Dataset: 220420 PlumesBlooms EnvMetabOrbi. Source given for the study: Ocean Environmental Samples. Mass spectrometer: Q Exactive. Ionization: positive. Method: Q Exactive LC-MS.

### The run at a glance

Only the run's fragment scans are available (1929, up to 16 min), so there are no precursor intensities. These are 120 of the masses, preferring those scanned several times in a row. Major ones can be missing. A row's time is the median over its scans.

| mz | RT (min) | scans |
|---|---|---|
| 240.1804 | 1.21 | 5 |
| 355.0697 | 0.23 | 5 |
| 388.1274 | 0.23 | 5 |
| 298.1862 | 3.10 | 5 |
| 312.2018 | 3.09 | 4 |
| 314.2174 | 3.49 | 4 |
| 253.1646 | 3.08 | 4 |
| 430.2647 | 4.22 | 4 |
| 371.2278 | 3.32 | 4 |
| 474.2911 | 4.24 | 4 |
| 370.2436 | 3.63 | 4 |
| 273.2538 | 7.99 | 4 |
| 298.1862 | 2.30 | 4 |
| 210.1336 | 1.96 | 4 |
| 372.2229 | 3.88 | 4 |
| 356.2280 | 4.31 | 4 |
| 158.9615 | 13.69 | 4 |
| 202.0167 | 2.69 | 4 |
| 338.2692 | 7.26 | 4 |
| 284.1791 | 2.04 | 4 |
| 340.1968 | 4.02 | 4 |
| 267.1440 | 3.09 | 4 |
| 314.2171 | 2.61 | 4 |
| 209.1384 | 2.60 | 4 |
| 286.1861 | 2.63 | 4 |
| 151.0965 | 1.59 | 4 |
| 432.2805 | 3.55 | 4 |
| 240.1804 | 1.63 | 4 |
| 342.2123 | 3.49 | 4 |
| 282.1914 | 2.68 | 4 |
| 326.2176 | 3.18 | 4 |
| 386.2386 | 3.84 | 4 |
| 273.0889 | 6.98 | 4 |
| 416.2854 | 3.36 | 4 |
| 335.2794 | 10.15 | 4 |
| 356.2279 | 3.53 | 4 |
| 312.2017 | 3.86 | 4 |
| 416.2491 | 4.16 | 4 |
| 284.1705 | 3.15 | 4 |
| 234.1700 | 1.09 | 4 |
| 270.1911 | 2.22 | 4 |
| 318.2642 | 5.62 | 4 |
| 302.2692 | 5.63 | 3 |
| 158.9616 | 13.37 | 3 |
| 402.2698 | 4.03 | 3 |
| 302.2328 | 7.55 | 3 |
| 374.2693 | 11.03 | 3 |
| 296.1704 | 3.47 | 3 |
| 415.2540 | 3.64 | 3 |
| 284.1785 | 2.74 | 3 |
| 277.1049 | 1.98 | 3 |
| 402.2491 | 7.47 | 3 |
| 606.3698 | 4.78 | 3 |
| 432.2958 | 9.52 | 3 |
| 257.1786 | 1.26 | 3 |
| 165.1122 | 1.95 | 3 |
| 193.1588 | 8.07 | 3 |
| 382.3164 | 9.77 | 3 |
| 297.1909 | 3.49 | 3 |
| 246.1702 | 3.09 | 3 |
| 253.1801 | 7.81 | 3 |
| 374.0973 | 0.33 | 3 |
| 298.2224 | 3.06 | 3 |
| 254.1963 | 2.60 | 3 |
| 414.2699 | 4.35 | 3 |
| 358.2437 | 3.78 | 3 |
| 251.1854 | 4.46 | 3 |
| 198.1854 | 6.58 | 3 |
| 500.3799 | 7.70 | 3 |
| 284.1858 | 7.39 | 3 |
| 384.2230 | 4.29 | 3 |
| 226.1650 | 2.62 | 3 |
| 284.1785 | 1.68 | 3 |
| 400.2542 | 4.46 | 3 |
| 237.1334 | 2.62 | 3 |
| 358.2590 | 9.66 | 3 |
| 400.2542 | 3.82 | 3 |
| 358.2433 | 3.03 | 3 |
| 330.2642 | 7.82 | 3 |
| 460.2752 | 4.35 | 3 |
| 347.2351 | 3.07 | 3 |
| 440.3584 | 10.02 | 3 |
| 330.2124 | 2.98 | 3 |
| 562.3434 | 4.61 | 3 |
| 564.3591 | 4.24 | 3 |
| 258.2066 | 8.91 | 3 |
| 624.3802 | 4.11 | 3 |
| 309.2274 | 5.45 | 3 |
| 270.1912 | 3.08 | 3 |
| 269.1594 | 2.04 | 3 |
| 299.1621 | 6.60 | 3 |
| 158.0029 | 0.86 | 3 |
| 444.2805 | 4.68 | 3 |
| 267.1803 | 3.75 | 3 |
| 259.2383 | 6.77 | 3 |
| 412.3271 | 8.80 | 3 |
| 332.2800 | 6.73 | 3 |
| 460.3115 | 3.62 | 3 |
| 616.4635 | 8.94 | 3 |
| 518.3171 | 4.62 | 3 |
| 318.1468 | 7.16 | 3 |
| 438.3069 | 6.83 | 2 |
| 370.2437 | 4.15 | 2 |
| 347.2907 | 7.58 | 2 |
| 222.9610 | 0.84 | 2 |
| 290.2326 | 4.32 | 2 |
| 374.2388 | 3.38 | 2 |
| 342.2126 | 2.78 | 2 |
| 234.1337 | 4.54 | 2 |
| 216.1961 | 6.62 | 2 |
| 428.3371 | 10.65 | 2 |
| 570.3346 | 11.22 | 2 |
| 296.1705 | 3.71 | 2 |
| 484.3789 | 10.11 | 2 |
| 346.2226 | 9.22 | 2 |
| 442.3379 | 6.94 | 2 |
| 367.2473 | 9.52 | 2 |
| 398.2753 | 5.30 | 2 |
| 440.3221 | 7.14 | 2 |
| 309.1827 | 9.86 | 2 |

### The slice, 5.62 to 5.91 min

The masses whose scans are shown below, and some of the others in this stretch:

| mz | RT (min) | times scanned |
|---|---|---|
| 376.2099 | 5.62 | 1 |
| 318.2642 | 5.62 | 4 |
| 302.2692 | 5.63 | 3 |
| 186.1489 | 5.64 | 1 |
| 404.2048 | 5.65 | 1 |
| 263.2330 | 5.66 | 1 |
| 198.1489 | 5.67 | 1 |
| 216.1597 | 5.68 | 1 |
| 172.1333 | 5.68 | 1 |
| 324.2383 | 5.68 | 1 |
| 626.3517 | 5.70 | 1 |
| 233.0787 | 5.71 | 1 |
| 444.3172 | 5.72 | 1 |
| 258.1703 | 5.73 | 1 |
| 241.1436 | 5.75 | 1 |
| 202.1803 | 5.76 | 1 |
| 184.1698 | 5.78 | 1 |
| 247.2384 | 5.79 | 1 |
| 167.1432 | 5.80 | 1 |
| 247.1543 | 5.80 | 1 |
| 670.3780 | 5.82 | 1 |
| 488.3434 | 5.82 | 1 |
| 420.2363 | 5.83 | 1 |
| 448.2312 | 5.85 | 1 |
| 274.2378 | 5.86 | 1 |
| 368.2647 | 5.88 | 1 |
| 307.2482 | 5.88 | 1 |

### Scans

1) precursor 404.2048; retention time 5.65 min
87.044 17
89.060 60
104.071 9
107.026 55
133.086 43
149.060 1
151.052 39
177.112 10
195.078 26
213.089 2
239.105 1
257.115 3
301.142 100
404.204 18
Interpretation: By mass alone: 104.071 C4H10NO2+, 89.060 C4H9O2+, 87.044 C4H7O2+. Commonly read as 89.060 (polyethylene glycol unit), though other structures fit. Formula candidates: C17H35KNO7+ 0.10. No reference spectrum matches.

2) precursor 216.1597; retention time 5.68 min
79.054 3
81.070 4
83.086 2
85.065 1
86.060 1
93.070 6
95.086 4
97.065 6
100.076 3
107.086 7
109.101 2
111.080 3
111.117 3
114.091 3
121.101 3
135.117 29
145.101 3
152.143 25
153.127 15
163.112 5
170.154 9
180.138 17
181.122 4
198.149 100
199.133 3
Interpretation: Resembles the [M+H]+ spectrum of a known compound (CCCC(C)CC(CN)CC(=O)O, m/z 188.1645); the precursor differs by +CO. Likely C11H21NO3, observed as [M+H]+. The formula is firmer than the structure.
Peak formulas, by exact mass:
  79.054 C6H7+
  81.070 C6H9+
  83.086 C6H11+
  85.065 C5H9O+
  93.070 C7H9+
  95.086 C7H11+
  97.065 C6H9O+
  100.076 C5H10NO+
  107.086 C8H11+
  109.101 C8H13+
  111.080 C7H11O+
  111.117 C8H15+
  135.117 C10H15+
  152.143 C10H18N+
  153.127 C10H17O+
  163.112 C11H15O+
  170.154 C10H20NO+
  180.138 C11H18NO+
  181.122 C11H17O2+
  198.149 C11H20NO2+
  199.133 C11H19O3+

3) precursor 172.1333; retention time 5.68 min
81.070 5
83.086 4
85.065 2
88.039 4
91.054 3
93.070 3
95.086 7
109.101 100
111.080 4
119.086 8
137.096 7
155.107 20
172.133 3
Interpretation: Likely formula C9H14O2 ([M+NH4]+, ion C9H18NO2+). Estimated probability 0.83.
Peak formulas, by exact mass:
  81.070 C6H9+
  83.086 C6H11+
  95.086 C7H11+
  109.101 C8H13+
  119.086 C9H11+
  137.096 C9H13O+
  155.107 C9H15O2+
  172.133 precursor

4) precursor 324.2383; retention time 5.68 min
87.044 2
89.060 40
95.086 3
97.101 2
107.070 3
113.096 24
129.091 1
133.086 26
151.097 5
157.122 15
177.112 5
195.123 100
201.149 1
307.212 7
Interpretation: Likely formula C15H30O6 ([M+NH4]+, ion C15H34NO6+). Estimated probability 0.98.
Peak formulas, by exact mass:
  89.060 C4H9O2+
  113.096 C7H13O+
  151.097 C6H15O4+
  157.122 C9H17O2+
  177.112 C8H17O4+
  195.123 C8H19O5+
  307.212 C15H31O6+

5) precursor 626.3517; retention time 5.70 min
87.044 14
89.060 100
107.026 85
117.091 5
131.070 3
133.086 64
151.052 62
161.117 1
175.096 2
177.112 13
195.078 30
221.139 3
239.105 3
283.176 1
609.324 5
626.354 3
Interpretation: Likely formula C26H53ClO13 ([M+NH4]+, ion C26H57ClNO13+). Estimated probability 0.98. Class: Organooxygen compounds.
Ranked candidates for C26H53ClO13 [M+NH4]+:
  OCCOCCOCCOCCOCCOCCOCCOCCOCCOCCOCCOCCOCCCl, p=0.43
  not listed, p=0.57
Peak formulas, by exact mass:
  87.044 C4H7O2+
  89.060 C4H9O2+
  107.026 C4H8ClO+
  117.091 C6H13O2+
  151.052 C6H12ClO2+
  177.112 C8H17O4+
  195.078 C8H16ClO3+
  609.324 C26H54ClO13+
  626.354 precursor

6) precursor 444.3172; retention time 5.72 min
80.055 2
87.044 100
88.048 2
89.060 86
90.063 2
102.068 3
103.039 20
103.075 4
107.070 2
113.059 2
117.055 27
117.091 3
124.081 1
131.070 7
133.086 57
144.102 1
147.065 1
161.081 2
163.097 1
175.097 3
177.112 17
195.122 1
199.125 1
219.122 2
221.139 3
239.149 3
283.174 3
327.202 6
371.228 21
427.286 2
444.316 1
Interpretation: Likely formula C20H42O9 ([M+NH4]+, ion C20H46NO9+). Estimated probability 0.94. Class: Organooxygen compounds.
Ranked candidates for C20H42O9 [M+NH4]+:
  CC(C)(C)OCCOCCOCCOCCOCCOCCOCCOCCO, p=0.36
  CCC(C)OCCOCCOCCOCCOCCOCCOCCOCCO, p=0.06
  not listed, p=0.58
Peak formulas, by exact mass:
  87.044 C4H7O2+
  89.060 C4H9O2+
  103.039 C4H7O3+
  117.055 C5H9O3+
  131.070 C6H11O3+
  177.112 C8H17O4+
  327.202 C14H31O8+
  371.228 C16H35O9+
  444.316 precursor

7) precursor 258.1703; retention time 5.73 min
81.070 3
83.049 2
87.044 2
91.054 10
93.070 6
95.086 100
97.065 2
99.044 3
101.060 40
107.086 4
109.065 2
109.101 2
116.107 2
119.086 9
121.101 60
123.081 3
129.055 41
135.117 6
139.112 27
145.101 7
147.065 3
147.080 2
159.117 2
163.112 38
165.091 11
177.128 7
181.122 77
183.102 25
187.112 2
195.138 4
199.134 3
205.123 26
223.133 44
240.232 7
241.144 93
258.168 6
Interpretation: The ion is C13H24NO4+. Estimated probability 1.00.
Peak formulas, by exact mass:
  91.054 C7H7+
  93.070 C7H9+
  95.086 C7H11+
  101.060 C5H9O2+
  119.086 C9H11+
  121.101 C9H13+
  129.055 C6H9O3+
  135.117 C10H15+
  139.112 C9H15O+
  145.101 C11H13+
  163.112 C11H15O+
  165.091 C10H13O2+
  177.128 C12H17O+
  181.122 C11H17O2+
  183.102 C10H15O3+
  195.138 C12H19O2+
  205.123 C13H17O2+
  223.133 C13H19O3+
  241.144 C13H21O4+
  258.168 precursor

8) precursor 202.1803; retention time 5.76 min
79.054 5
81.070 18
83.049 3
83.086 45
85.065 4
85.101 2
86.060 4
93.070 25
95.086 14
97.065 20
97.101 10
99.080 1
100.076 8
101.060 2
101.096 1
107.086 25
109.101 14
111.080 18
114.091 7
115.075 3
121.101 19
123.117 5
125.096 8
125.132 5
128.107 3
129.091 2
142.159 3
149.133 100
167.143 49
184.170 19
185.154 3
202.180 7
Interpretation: The ion is C11H24NO2+. Estimated probability 1.00.
Peak formulas, by exact mass:
  79.054 C6H7+
  81.070 C6H9+
  83.086 C6H11+
  85.065 C5H9O+
  86.060 C4H8NO+
  93.070 C7H9+
  95.086 C7H11+
  97.065 C6H9O+
  97.101 C7H13+
  100.076 C5H10NO+
  107.086 C8H11+
  109.101 C8H13+
  111.080 C7H11O+
  114.091 C6H12NO+
  121.101 C9H13+
  123.117 C9H15+
  125.096 C8H13O+
  125.132 C9H17+
  149.133 C11H17+
  167.143 C11H19O+
  184.170 C11H22NO+
  202.180 precursor

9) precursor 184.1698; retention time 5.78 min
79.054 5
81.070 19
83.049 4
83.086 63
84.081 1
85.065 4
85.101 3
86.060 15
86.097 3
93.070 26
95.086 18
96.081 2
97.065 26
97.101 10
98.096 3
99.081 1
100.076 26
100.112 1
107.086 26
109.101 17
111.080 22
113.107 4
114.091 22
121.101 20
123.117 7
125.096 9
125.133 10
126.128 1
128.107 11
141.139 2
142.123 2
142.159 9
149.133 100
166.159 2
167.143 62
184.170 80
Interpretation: The ion is C11H22NO+. Estimated probability 1.00.
Peak formulas, by exact mass:
  79.054 C6H7+
  81.070 C6H9+
  83.049 C5H7O+
  83.086 C6H11+
  86.060 C4H8NO+
  93.070 C7H9+
  95.086 C7H11+
  97.065 C6H9O+
  97.101 C7H13+
  100.076 C5H10NO+
  107.086 C8H11+
  109.101 C8H13+
  111.080 C7H11O+
  114.091 C6H12NO+
  121.101 C9H13+
  123.117 C9H15+
  125.096 C8H13O+
  125.133 C9H17+
  128.107 C7H14NO+
  142.159 C9H20N+
  149.133 C11H17+
  167.143 C11H19O+
  184.170 precursor

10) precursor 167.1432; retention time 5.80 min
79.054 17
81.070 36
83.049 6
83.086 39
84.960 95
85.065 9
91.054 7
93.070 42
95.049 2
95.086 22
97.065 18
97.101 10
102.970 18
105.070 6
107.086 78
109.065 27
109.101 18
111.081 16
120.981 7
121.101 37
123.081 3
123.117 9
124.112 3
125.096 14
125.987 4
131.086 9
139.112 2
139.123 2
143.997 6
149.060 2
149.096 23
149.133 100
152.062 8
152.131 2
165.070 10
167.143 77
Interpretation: The ion is C11H19O+. Possibly formed in the source. Estimated probability 1.00.
Peak formulas, by exact mass:
  79.054 C6H7+
  81.070 C6H9+
  83.049 C5H7O+
  83.086 C6H11+
  85.065 C5H9O+
  91.054 C7H7+
  93.070 C7H9+
  95.086 C7H11+
  97.065 C6H9O+
  97.101 C7H13+
  105.070 C8H9+
  107.086 C8H11+
  109.065 C7H9O+
  109.101 C8H13+
  111.081 C7H11O+
  121.101 C9H13+
  123.117 C9H15+
  125.096 C8H13O+
  149.133 C11H17+
  167.143 precursor

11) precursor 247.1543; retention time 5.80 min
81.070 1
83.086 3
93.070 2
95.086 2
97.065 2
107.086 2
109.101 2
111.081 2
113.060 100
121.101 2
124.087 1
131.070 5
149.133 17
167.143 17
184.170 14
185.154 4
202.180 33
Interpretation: The ion is C12H23O5+. Estimated probability 0.99.
Peak formulas, by exact mass:
  113.060 C6H9O2+
  131.070 C6H11O3+
  149.133 C11H17+
  167.143 C11H19O+

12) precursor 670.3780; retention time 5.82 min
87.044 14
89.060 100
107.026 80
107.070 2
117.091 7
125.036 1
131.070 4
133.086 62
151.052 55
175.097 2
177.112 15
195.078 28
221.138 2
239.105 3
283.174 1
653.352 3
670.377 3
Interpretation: Likely formula C28H57ClO14 ([M+NH4]+, ion C28H61ClNO14+). Estimated probability 0.97. Class: Organooxygen compounds.
Ranked candidates for C28H57ClO14 [M+NH4]+:
  OCCOCCOCCOCCOCCOCCOCCOCCOCCOCCOCCOCCOCCOCCCl, p=0.47
  not listed, p=0.53
Peak formulas, by exact mass:
  87.044 C4H7O2+
  89.060 C4H9O2+
  107.026 C4H8ClO+
  117.091 C6H13O2+
  151.052 C6H12ClO2+
  177.112 C8H17O4+
  195.078 C8H16ClO3+
  670.377 precursor

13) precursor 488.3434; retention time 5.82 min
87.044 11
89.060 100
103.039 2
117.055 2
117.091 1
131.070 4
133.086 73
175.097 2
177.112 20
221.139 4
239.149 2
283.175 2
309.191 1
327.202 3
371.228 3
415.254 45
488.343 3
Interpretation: Likely formula C22H46O10 ([M+NH4]+, ion C22H50NO10+). Estimated probability 0.96.
Ranked candidates for C22H46O10 [M+NH4]+:
  CCCCC(O)COCCOCCOCCOCCOCCOCCOCCOCCO, p=0.17
  CC(C)CC(O)COCCOCCOCCOCCOCCOCCOCCOCCO, p=0.04
  CCC(C)C(O)COCCOCCOCCOCCOCCOCCOCCOCCO, p=0.04
  CCCCOCCOCCOCCOCCOCCOCCOCCOCCOCCO, p=0.04
  not listed, p=0.71
Peak formulas, by exact mass:
  87.044 C4H7O2+
  89.060 C4H9O2+
  177.112 C8H17O4+
  221.139 C10H21O5+
  415.254 C18H39O10+
  488.343 precursor

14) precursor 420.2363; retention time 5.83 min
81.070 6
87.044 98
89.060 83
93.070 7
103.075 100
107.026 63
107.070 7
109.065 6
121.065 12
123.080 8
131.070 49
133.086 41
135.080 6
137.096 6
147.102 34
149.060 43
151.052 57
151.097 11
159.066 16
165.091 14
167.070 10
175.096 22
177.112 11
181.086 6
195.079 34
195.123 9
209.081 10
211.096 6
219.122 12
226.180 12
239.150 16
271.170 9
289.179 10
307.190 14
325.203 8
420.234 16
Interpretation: By mass alone: 165.091 C10H13O2+, 159.066 C7H11O4+, 151.097 C6H15O4+, 147.102 C7H15O3+, 137.096 C9H13O+, 135.080 C9H11O+, 131.070 C6H11O3+, 123.080 C8H11O+, 121.065 C8H9O+, 109.065 C7H9O+, 107.070 C4H11O3+, 103.075 C5H11O2+, 93.070 C7H9+, 89.060 C4H9O2+, 87.044 C4H7O2+, 81.070 C6H9+. Commonly read as 89.060 (polyethylene glycol unit), though other structures fit. Formula candidates: C21H35NNaO6+ 0.11. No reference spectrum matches.

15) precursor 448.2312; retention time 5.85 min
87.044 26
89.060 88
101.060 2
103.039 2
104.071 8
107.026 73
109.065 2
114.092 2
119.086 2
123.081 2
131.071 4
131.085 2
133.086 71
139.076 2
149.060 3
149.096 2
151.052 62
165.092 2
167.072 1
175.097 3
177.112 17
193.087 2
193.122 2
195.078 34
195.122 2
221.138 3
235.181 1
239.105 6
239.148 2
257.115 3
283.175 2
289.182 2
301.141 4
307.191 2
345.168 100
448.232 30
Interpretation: By mass alone: 104.071 C4H10NO2+, 89.060 C4H9O2+, 87.044 C4H7O2+. Commonly read as 89.060 (polyethylene glycol unit), though other structures fit. No formula scored well. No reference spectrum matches.

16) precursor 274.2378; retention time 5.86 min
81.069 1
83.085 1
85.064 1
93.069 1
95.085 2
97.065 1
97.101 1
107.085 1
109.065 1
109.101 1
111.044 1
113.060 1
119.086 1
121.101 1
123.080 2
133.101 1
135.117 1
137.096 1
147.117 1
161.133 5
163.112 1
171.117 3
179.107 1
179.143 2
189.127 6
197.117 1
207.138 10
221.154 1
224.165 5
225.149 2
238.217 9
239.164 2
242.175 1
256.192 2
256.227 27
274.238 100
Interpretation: Likely formula C15H31NO3 ([M+H]+, ion C15H32NO3+). Estimated probability 0.82.
Peak formulas, by exact mass:
  81.069 C6H9+
  83.085 C6H11+
  97.065 C6H9O+
  107.085 C8H11+
  111.044 C6H7O2+
  123.080 C8H11O+
  147.117 C11H15+
  161.133 C12H17+
  179.143 C12H19O+
  238.217 C15H28NO+
  256.227 C15H30NO2+
  274.238 precursor

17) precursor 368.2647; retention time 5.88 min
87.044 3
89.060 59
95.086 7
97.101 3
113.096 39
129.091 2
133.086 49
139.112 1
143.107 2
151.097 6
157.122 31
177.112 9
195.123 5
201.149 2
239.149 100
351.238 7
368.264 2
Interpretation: Likely formula C17H34O7 ([M+NH4]+, ion C17H38NO7+). Estimated probability 0.98.
Peak formulas, by exact mass:
  89.060 C4H9O2+
  95.086 C7H11+
  113.096 C7H13O+
  151.097 C6H15O4+
  157.122 C9H17O2+
  177.112 C8H17O4+
  195.123 C8H19O5+
  239.149 C10H23O6+
  351.238 C17H35O7+
  368.264 precursor

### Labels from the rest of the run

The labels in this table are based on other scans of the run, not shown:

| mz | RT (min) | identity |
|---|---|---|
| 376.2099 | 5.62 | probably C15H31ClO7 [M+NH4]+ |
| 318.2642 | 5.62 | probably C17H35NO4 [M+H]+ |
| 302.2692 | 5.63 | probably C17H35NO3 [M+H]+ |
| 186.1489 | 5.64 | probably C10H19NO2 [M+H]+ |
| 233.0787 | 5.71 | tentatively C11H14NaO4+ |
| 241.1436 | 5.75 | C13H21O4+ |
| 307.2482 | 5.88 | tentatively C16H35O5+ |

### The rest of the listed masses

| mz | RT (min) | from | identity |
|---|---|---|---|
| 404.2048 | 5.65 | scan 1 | unknown |
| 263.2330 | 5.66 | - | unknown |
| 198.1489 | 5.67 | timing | probably [M+H-H2O]+ of the molecule that gives 216.1597 (C11H21NO3) |
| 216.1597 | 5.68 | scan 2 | probably C11H21NO3 [M+H]+ |
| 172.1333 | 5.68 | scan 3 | probably C9H14O2 [M+NH4]+ |
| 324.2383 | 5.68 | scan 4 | probably C15H30O6 [M+NH4]+, in a PEG-type series, so probably a contaminant |
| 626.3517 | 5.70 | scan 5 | probably C26H53ClO13 [M+NH4]+, in a PEG-type series, so probably a contaminant |
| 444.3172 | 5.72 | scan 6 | probably C20H42O9 [M+NH4]+, in a PEG-type series, so probably a contaminant |
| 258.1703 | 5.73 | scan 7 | C13H24NO4+ |
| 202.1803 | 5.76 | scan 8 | C11H24NO2+ |
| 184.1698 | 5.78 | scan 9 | C11H22NO+ |
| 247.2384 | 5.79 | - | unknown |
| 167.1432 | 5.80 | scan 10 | C11H19O+ |
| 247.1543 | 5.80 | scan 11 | C12H23O5+ |
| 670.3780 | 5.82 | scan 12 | probably C28H57ClO14 [M+NH4]+, in a PEG-type series, so probably a contaminant |
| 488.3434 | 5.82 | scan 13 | probably C22H46O10 [M+NH4]+, in a PEG-type series, so probably a contaminant |
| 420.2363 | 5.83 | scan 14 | unknown |
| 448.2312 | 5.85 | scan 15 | unknown |
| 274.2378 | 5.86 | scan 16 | probably C15H31NO3 [M+H]+ |
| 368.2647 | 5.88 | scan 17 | probably C17H34O7 [M+NH4]+, in a PEG-type series, so probably a contaminant |

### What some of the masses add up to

- At 5.68 min, 2 masses probably come from one molecule, C11H21NO3: 216.1597 [M+H]+ and 198.1489 [M+H-H2O]+.